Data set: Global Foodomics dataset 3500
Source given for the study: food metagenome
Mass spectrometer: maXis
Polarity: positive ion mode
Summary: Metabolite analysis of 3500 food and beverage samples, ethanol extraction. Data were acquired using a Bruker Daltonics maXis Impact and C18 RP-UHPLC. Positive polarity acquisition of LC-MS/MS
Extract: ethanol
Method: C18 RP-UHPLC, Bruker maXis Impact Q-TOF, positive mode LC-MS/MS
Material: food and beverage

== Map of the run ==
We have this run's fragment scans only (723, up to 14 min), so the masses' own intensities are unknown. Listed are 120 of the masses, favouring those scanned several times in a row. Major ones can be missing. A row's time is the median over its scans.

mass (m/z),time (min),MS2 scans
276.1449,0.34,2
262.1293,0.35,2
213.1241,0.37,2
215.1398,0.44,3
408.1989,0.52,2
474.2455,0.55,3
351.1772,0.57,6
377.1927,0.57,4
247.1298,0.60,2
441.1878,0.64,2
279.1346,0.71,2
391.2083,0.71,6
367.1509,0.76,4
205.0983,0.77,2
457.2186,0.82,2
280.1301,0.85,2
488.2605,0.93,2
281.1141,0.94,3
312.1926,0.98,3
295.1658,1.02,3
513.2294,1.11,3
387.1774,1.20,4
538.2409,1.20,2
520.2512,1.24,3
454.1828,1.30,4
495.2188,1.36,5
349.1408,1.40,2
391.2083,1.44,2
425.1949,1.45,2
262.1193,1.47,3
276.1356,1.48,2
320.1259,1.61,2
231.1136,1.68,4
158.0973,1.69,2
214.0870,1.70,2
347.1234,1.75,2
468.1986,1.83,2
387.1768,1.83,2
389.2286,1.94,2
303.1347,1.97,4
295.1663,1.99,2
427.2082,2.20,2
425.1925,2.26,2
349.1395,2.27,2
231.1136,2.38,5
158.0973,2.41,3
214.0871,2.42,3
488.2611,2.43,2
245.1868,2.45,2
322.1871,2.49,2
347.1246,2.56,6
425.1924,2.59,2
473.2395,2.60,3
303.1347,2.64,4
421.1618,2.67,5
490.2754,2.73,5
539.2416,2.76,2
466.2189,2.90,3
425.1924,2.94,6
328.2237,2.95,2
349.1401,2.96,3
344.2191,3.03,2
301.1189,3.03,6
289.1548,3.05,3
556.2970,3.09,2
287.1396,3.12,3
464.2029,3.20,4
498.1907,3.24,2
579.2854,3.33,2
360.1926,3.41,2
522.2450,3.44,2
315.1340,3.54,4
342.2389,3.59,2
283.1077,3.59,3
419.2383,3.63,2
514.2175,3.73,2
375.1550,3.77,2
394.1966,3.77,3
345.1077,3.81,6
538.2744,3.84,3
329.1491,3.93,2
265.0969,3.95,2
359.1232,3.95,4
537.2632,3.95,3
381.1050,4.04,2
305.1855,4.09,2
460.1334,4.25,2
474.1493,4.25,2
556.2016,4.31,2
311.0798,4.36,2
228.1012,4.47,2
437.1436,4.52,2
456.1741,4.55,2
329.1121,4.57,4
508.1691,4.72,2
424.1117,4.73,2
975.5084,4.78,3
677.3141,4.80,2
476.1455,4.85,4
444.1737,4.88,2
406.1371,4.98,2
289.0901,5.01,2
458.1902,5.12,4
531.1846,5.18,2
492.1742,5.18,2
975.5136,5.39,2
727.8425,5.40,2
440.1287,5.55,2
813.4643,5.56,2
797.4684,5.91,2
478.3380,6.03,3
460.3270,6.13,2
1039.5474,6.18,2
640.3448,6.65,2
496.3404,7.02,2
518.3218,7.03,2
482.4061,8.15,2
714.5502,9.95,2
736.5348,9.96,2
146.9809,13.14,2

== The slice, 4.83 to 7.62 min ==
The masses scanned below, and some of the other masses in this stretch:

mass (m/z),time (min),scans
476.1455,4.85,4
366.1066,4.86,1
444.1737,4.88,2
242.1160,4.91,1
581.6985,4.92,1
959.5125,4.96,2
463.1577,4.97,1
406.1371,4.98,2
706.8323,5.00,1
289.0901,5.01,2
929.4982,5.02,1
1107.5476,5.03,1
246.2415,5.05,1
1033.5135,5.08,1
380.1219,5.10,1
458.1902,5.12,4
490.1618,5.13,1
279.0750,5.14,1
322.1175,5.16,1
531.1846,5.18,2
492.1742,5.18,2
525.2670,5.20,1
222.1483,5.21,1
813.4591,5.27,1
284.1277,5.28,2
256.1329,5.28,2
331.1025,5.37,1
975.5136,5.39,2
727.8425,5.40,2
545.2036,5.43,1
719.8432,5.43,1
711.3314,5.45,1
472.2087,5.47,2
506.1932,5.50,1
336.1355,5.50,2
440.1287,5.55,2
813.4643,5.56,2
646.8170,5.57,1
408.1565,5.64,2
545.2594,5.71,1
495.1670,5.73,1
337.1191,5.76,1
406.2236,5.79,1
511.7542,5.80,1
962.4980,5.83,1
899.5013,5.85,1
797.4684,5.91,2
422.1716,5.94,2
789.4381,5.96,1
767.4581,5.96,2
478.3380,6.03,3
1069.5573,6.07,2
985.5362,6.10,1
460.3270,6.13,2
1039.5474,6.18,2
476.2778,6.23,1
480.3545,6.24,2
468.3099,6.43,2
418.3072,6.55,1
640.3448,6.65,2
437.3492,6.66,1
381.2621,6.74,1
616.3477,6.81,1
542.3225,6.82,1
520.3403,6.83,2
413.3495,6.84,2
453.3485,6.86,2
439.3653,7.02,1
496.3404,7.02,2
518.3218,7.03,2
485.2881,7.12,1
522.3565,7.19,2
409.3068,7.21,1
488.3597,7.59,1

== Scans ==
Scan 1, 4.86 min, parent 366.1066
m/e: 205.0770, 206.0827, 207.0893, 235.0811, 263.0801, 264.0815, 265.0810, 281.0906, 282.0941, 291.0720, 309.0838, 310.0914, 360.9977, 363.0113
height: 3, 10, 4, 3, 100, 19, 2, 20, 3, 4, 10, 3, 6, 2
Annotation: Likely formula C19H15N3O5 ([M+H]+, ion C19H16N3O5+). (p = 0.81).
Candidates for C19H15N3O5 [M+H]+, with the chance of each:
  0.14 O=C(O)CNC(=O)c1cc2c([nH]c3ccccc32)c(-c2ccc(CO)o2)n1 (in silico)
  0.11 O=C(O)CNC(=O)c1nc(-c2ccc(Oc3ccccc3)cn2)ccc1O
  0.75 none of these

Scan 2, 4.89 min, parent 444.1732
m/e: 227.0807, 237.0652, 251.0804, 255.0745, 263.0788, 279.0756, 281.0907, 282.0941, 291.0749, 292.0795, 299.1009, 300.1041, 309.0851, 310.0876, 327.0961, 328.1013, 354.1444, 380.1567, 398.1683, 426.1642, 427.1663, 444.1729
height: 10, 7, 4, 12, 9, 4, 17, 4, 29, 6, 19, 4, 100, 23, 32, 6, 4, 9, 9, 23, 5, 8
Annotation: Losses from the precursor: H2O to 426.1642.

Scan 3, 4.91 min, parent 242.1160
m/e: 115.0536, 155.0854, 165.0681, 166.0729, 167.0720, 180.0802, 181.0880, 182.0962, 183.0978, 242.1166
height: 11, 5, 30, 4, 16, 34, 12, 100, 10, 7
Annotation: Losses from the precursor: C2H4O2 to 182.0962. Small ions: 167.0720 C9H11O3+.

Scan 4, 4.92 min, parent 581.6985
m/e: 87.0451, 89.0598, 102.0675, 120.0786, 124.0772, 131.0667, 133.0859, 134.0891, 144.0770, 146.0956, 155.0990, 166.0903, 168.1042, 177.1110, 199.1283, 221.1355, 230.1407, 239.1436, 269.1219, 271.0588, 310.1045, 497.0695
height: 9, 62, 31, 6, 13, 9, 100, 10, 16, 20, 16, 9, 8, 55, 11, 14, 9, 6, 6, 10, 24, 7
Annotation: Small ions: 144.0770 C5H10N3O2+, 124.0772 C7H10NO+, 89.0598 C4H9O2+, 87.0451 C4H7O2+. Often a marker: 89.0598 (polyethylene glycol unit); isomers are possible.

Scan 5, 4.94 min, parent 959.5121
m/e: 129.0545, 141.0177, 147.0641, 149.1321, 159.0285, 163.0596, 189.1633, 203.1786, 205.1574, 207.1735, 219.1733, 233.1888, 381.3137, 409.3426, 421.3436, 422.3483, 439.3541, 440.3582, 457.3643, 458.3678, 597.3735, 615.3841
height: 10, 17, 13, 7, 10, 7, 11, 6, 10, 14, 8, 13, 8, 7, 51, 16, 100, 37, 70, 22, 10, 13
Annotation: Best ion formula, uncertain: C48H77O19+. The selected precursor is its M+2 isotope peak.

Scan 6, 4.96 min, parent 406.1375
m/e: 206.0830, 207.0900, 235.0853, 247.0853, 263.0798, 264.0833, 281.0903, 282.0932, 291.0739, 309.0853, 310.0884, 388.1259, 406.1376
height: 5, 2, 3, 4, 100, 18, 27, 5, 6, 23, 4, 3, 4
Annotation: Likely formula C22H19N3O5 ([M+H]+, ion C22H20N3O5+). (p = 0.98).
Candidates for C22H19N3O5 [M+H]+, with the chance of each:
  0.21 O=C(O)C1CCCN1C(=O)c1cc2c([nH]c3ccccc32)c(-c2ccc(CO)o2)n1 (in silico)
  0.79 none of these

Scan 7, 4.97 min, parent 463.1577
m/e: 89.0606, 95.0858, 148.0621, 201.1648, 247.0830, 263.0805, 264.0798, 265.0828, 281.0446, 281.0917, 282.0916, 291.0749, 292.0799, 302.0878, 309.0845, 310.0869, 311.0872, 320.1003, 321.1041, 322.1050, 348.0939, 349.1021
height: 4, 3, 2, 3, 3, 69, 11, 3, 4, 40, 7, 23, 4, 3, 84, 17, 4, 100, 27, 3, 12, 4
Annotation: Unassigned.

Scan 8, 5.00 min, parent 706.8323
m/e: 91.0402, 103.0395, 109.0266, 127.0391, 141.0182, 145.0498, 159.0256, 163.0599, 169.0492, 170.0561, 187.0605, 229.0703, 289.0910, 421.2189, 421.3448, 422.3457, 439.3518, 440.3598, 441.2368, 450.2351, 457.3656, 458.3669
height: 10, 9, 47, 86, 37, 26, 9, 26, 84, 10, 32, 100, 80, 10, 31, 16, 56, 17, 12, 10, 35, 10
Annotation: Small ions: 170.0561 C6H8N3O3+, 103.0395 C4H7O3+, 91.0402 C3H7O3+.

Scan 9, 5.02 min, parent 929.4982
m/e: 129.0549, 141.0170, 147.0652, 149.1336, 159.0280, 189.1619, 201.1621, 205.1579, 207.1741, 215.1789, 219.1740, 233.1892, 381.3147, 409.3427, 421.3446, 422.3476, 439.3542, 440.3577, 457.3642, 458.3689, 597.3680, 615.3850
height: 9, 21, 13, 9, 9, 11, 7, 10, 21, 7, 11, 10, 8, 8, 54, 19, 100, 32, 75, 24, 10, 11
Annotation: Small ions: 149.1336 C11H17+.

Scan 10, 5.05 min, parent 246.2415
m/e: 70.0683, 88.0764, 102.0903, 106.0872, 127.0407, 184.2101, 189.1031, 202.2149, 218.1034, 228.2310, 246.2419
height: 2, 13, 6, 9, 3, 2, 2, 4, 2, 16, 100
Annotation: Losses from the precursor: H2O to 228.2310. Small ions: 88.0764 C4H10NO+.

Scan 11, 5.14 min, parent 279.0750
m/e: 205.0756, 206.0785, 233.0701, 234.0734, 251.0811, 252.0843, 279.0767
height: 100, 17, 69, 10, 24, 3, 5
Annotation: Formula candidates: C9H16N2O6P+ 0.22; C14H12N2NaO3+ 0.18. Losses from the precursor: CO to 251.0811, CH2O2 to 233.0701, C2H2O3 to 205.0756.

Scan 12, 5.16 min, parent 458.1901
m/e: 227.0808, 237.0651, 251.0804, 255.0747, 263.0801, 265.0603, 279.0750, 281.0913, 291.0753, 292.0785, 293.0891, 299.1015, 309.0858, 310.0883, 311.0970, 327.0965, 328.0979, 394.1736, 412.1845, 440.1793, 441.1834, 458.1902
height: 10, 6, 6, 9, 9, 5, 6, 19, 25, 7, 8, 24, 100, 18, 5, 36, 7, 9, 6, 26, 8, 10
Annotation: Likely formula C23H27N3O7 ([M+H]+, ion C23H28N3O7+). A better scan would help confirm this. (p = 0.86)

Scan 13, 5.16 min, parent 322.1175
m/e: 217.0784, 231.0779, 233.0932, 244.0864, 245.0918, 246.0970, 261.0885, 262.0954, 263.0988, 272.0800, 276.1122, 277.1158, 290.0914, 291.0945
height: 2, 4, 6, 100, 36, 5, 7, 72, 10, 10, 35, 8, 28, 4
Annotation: Formula candidates: C11H21N3O6P+ 0.09. Losses from the precursor: CH4O to 290.0914, CH2O2 to 276.1122.

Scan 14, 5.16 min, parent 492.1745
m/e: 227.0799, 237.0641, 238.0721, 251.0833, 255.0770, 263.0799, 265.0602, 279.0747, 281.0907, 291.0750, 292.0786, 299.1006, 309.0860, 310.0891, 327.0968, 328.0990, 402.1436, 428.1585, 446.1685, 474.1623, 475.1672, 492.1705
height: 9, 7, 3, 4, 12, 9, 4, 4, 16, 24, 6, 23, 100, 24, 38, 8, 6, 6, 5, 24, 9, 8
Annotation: Likely formula C26H25N3O7 ([M+H]+, ion C26H26N3O7+). (p = 0.97) Class: Carboxylic acids and derivatives.

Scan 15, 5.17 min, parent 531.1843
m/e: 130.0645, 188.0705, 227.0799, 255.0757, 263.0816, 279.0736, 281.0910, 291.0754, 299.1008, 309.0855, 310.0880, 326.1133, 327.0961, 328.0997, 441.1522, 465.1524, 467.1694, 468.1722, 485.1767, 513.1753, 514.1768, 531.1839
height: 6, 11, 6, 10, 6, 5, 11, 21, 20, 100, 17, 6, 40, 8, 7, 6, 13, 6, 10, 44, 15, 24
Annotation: Likely formula C28H26N4O7 ([M+H]+, ion C28H27N4O7+). (p = 0.99)

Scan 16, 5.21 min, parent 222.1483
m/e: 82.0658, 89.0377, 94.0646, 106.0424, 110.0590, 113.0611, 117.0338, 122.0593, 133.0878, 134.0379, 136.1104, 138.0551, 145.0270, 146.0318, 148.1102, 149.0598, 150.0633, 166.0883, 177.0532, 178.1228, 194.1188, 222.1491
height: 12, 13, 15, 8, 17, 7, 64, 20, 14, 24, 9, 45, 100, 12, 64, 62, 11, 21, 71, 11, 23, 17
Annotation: Best ion formula, uncertain: C13H20NO2+.

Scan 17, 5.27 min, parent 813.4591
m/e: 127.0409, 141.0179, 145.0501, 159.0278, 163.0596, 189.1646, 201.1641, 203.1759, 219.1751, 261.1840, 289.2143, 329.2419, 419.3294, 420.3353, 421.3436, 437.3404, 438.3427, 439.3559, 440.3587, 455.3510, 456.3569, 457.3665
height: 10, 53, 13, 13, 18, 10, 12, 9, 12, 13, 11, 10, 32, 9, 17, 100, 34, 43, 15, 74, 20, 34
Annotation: Best ion formula, uncertain: C42H69O15+. A better scan would help confirm this.

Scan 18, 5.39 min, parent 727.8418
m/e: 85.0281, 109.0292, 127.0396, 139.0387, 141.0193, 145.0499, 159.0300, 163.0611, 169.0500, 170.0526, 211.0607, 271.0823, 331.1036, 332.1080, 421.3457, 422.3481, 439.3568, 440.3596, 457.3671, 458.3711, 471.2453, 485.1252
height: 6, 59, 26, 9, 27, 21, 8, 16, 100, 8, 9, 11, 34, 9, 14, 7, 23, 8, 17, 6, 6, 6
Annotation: Small ions: 109.0292 C6H5O2+, 85.0281 C4H5O2+.

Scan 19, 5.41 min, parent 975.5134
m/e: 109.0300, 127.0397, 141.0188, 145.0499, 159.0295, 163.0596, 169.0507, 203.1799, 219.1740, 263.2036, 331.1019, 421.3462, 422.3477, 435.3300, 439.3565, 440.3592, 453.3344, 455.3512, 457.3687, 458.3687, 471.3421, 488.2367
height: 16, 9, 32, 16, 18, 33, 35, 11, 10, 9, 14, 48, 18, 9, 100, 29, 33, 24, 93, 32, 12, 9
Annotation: The ion is C48H79O20+. A better scan would help confirm this.

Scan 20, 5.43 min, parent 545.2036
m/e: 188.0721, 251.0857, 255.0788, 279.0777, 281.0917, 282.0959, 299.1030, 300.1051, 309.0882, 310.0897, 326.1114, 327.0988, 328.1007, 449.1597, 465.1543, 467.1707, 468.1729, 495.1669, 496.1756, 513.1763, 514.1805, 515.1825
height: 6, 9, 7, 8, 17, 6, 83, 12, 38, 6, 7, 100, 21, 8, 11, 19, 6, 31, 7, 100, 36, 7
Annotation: Best ion formula, uncertain: C28H33O11+. A better scan would help confirm this. Some main peaks are unassigned, so the spectrum may be mixed.

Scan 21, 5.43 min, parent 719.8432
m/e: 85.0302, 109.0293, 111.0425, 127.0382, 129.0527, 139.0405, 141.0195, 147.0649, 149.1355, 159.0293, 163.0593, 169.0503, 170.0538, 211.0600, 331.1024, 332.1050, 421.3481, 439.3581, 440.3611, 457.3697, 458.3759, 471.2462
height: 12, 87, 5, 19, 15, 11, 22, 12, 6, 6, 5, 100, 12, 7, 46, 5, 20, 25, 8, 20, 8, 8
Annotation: Small ions: 141.0195 C6H5O4+, 139.0405 C7H7O3+, 109.0293 C6H5O2+.

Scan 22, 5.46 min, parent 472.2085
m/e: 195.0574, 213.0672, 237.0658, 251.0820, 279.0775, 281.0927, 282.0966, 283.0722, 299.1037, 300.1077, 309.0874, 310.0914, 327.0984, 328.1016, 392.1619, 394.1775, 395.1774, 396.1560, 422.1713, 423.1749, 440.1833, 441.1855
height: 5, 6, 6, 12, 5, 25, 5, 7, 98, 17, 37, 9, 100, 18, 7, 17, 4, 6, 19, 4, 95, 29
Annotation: Likely formula C24H29N3O7 ([M+H]+, ion C24H30N3O7+). (p = 0.89)

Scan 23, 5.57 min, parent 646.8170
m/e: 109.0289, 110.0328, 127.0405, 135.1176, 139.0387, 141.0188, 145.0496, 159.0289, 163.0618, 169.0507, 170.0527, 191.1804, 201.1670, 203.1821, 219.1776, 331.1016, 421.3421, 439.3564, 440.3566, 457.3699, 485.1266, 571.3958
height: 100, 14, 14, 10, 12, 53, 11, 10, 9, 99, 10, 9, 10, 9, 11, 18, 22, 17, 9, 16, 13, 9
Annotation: Small ions: 135.1176 C10H15+, 127.0405 C6H7O3+.

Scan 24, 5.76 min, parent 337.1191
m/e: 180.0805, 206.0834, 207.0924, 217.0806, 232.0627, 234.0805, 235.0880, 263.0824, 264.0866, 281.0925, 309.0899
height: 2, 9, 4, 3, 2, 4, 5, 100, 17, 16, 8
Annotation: Reads as metal adduct ion. (p = 0.51)

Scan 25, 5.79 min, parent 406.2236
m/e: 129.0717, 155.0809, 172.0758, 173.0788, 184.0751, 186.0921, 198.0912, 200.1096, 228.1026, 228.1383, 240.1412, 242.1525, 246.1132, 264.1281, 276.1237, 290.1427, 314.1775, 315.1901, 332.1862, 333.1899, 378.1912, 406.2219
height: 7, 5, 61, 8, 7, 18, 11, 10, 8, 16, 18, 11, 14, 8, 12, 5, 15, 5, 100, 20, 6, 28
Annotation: Best ion formula, uncertain: C22H32NO6+. (p = 0.80).
Candidates for C22H31NO6 [M+H]+, with the chance of each:
  0.21 CC(C)COC(=O)C1C(=O)CC(C)(O)C(C(=O)OCC(C)C)C1c1cccnc1
  0.04 CCCCC1OC(=O)CC(O)C(Cc2ccccc2)N(C)C(=O)COC(=O)C1C
  0.75 none of these

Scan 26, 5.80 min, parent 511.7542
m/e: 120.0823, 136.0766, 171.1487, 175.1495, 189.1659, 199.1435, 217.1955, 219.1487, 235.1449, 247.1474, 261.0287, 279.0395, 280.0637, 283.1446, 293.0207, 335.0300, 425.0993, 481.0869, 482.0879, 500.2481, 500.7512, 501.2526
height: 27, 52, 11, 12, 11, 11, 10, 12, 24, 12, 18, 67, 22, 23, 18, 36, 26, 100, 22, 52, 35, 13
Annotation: Small ions: 136.0766 C8H10NO+, 120.0823 C8H10N+. Often a marker: 136.0766 (tyrosine immonium), 120.0823 (phenylalanine immonium); isomers are possible.

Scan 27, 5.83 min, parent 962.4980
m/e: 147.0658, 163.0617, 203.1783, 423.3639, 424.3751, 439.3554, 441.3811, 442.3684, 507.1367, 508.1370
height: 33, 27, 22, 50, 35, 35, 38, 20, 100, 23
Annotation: Best ion formula, uncertain: C46H76NO20+. (p = 0.71)

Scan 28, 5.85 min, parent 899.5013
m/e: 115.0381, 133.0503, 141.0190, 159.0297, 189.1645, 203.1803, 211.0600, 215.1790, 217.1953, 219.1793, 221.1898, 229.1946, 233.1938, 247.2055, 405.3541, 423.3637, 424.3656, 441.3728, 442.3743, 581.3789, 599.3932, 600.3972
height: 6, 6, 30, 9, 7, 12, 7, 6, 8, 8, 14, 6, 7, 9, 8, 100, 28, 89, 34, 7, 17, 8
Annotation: Fragment formulas: 441.3728 C30H49O2+, 423.3637 C30H47O+, 221.1898 C15H25O+, 141.0190 C6H5O4+. Tentatively CC1(C)CC(O)C2(C)CCC3(C)C(=CCC4C5(C)CCC(OC6OC(C(=O)O)C(O)C(O)C6OC6OCC(O)C(O)C6OC6OCC(O)C(O)C6O)C(C)(CO)C5CCC43C)C2C1 or a related isomer (C46H74O17, [M+H]+). (p = 0.50).
Candidates for C46H74O17 [M+H]+, with the chance of each:
  0.25 CC1(C)CC(O)C2(C)CCC3(C)C(=CCC4C5(C)CCC(OC6OC(C(=O)O)C(O)C(O)C6OC6OCC(O)C(O)C6OC6OCC(O)C(O)C6O)C(C)(CO)C5CCC43C)C2C1
  0.75 none of these

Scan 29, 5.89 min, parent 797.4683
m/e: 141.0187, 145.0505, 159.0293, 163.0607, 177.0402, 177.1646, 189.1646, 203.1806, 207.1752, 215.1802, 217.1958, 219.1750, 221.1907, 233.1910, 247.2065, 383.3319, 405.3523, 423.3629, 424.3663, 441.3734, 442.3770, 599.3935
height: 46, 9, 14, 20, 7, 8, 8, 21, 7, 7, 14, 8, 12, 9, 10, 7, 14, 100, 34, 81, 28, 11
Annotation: Tentatively Soyasaponin III, CC1(C)CC(O)C2(C)CCC3(C)C(=CCC4C5(C)CCC(OC6OC(C(=O)O)C(O)C(O)C6OC6OC(CO)C(O)C(O)C6O)C(C)(CO)C5CCC43C)C2C1 or a related isomer (C42H68O14, [M+H]+). (p = 0.69) Class: Prenol lipids.

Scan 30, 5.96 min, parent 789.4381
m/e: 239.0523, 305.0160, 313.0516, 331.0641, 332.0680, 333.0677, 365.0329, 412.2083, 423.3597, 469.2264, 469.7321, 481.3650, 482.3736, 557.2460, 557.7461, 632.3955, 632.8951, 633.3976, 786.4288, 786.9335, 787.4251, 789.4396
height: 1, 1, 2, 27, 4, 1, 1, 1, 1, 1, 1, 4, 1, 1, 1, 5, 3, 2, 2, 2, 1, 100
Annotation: Likely Soyasaponin IV, CC1(C)CC(O)C2(C)CCC3(C)C(=CCC4C5(C)CCC(OC6OC(C(=O)O)C(O)C(O)C6OC6OCC(O)C(O)C6O)C(C)(CO)C5CCC43C)C2C1 or a close isomer (C41H66O13, [M+Na]+). (p = 0.73).
Candidates for C41H66O13 [M+Na]+, with the chance of each:
  0.32 Soyasaponin IV, CC1(C)CC(O)C2(C)CCC3(C)C(=CCC4C5(C)CCC(OC6OC(C(=O)O)C(O)C(O)C6OC6OCC(O)C(O)C6O)C(C)(CO)C5CCC43C)C2C1
  0.04 CC1(C)CC(O)C2(C)CCC3(C)C(=CCC4C5(C)CCC(OC6OC(C(=O)O)C(O)C(O)C6OC6OC(CO)C(O)C6O)C(C)(CO)C5CCC43C)C2C1
  0.64 none of these

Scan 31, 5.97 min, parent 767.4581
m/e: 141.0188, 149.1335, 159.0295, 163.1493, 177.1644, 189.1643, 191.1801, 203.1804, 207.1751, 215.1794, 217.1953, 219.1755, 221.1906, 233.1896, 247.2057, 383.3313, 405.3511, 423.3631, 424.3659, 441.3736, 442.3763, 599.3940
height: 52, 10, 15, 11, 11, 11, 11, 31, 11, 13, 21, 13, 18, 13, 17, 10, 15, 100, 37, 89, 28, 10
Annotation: Comes out with scan 30, and the two masses fit one molecule, C41H66O13, as [M+Na]+ there and [M+H]+ here. Likely Soyasaponin IV, CC1(C)CC(O)C2(C)CCC3(C)C(=CCC4C5(C)CCC(OC6OC(C(=O)O)C(O)C(O)C6OC6OCC(O)C(O)C6O)C(C)(CO)C5CCC43C)C2C1 or a close isomer (C41H66O13, [M+H]+). (p = 0.85).
Candidates for C41H66O13 [M+H]+, with the chance of each:
  0.31 Soyasaponin IV, CC1(C)CC(O)C2(C)CCC3(C)C(=CCC4C5(C)CCC(OC6OC(C(=O)O)C(O)C(O)C6OC6OCC(O)C(O)C6O)C(C)(CO)C5CCC43C)C2C1
  0.05 CC1(C)CC(O)C2(C)CCC3(C)C(=CCC4C5(C)CCC(OC6OC(C(=O)O)C(O)C(O)C6OC6OC(CO)C(O)C6O)C(C)(CO)C5CCC43C)C2C1
  0.64 none of these

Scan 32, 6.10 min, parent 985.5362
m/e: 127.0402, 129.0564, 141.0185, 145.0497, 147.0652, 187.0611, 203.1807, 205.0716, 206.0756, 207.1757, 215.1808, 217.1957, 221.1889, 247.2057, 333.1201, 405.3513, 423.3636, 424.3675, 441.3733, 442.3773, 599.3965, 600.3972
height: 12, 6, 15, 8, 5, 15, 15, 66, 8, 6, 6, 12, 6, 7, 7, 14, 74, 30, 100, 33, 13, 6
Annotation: Best ion formula, uncertain: C50H81O19+. (p = 0.53).
Candidates for C50H80O19 [M+H]+, with the chance of each:
  0.08 CC(=O)OC1CC(C)(C)CC2C3=CCC4C5(C)CCC(OC6OC(C(=O)O)C(O)C(O)C6OC6OC(CO)C(O)C(O)C6OC6OC(C)C(O)C(O)C6O)C(C)(CO)C5CCC4(C)C3(C)CCC12C
  0.05 CC(=O)OCC1OC(OC2CCC3(C)C(CCC4(C)C3CC=C3C5CC(C)(C)CCC5(C(=O)OC5OC(CO)C(O)C(O)C5O)CCC34C)C2(C)C)C(OC2OC(CO)C(O)C(O)C2O)C(O)C1O
  0.04 CC(=O)OCC1OC(OC2CCC3(C)C(CCC4(C)C3CC=C3C5CC(C)(C)CCC5(C(=O)OC5OC(COC6OC(CO)C(O)C(O)C6O)C(O)C(O)C5O)CCC34C)C2(C)C)C(O)C(O)C1O (in silico)
  0.03 CC(=O)OCC1OC(OC2C(O)C(CO)OC(OC3CCC4(C)C(CCC5(C)C4CC=C4C6CC(C)(C)CCC6(C(=O)OC6OC(CO)C(O)C(O)C6O)CCC45C)C3(C)C)C2O)C(O)C(O)C1O (in silico)
  0.80 none of these

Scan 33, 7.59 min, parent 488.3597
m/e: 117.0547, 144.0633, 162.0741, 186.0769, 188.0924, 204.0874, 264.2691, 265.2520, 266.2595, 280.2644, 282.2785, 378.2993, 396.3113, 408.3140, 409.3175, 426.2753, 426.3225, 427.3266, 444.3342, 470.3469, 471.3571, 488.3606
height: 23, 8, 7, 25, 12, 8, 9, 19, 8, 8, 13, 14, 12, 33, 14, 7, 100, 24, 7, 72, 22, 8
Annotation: Formula candidates: C24H51NNaO7+ 0.08. Small ions: 117.0547 C5H9O3+.

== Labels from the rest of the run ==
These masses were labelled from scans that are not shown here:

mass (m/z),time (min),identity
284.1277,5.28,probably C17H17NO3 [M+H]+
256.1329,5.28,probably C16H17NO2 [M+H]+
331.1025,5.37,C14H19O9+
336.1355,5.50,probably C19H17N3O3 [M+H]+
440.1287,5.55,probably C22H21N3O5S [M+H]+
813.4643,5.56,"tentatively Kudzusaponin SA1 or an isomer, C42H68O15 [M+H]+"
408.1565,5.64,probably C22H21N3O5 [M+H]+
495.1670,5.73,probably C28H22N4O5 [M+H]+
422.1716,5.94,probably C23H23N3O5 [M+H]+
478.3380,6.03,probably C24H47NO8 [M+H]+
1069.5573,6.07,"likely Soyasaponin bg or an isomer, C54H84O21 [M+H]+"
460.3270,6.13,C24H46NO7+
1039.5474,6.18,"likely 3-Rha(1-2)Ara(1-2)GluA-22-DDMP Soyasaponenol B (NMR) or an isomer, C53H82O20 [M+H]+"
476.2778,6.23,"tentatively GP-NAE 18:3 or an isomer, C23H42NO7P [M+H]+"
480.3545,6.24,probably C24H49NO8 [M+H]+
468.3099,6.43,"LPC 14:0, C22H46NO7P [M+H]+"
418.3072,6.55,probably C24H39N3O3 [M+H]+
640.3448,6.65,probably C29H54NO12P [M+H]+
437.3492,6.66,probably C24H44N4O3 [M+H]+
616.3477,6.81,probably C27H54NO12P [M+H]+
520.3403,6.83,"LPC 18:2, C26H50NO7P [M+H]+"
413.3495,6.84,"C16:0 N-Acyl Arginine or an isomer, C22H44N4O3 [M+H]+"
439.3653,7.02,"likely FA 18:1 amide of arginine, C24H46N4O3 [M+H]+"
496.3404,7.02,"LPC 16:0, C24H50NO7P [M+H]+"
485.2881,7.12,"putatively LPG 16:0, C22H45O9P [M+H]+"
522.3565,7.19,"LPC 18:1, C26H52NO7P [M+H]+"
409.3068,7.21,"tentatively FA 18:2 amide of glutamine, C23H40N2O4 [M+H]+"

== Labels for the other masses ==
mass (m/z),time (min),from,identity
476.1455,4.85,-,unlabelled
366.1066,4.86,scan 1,probably C19H15N3O5 [M+H]+
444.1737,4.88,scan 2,unlabelled
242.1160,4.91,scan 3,unlabelled
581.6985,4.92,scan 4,unlabelled
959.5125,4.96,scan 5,perhaps an isotope peak of C48H77O19+
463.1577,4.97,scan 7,unlabelled
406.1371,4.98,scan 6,probably C22H19N3O5 [M+H]+
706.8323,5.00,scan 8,unlabelled
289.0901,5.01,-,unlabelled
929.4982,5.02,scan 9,unlabelled
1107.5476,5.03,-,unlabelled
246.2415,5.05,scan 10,unlabelled
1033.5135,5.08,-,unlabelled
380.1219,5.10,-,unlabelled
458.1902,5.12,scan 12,probably C23H27N3O7 [M+H]+
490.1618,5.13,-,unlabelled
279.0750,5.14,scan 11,unlabelled
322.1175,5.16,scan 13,unlabelled
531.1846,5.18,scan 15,probably C28H26N4O7 [M+H]+
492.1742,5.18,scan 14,probably C26H25N3O7 [M+H]+
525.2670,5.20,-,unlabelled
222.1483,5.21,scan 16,tentatively C13H20NO2+
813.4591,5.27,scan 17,tentatively C42H69O15+
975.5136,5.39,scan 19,probably C48H79O20+
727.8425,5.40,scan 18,unlabelled
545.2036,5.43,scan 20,tentatively C28H33O11+ (the spectrum may be mixed)
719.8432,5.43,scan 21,unlabelled
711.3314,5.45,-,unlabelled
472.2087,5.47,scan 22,probably C24H29N3O7 [M+H]+
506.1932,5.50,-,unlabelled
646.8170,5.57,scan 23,unlabelled
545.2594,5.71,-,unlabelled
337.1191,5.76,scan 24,probably a metal adduct ion
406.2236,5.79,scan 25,tentatively C22H32NO6+
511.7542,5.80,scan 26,unlabelled
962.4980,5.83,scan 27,tentatively C46H76NO20+
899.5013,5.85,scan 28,"tentatively CC1(C)CC(O)C2(C)CCC3(C)C(=CCC4C5(C)CCC(OC6OC(C(=O)O)C(O)C(O)C6OC6OCC(O)C(O)C6OC6OCC(O)C(O)C6O)C(C)(CO)C5CCC43C)C2C1 or an isomer, C46H74O17 [M+H]+"
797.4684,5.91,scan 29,"tentatively Soyasaponin III or an isomer, C42H68O14 [M+H]+"
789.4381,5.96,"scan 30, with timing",probably [M+Na]+ of the molecule that gives 767.4581 (likely Soyasaponin IV or an isomer)
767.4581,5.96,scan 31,"likely Soyasaponin IV or an isomer, C41H66O13 [M+H]+"
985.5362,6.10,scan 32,tentatively C50H81O19+
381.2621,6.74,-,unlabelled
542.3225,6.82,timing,probably [M+Na]+ of the molecule that gives 520.3403 (LPC 18:2)
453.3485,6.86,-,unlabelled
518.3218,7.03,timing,probably [M+Na]+ of the molecule that gives 496.3404 (LPC 16:0)
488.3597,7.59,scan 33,unlabelled

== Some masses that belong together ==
- At 5.96 min, 2 masses probably come from one molecule, likely Soyasaponin IV or an isomer (C41H66O13): 767.4581 [M+H]+ and 789.4381 [M+Na]+.
- At 6.83 min, 2 masses probably come from one molecule, LPC 18:2 (C26H50NO7P): 520.3403 [M+H]+ and 542.3225 [M+Na]+.
- At 7.02 min, 2 masses probably come from one molecule, LPC 16:0 (C24H50NO7P): 496.3404 [M+H]+ and 518.3218 [M+Na]+.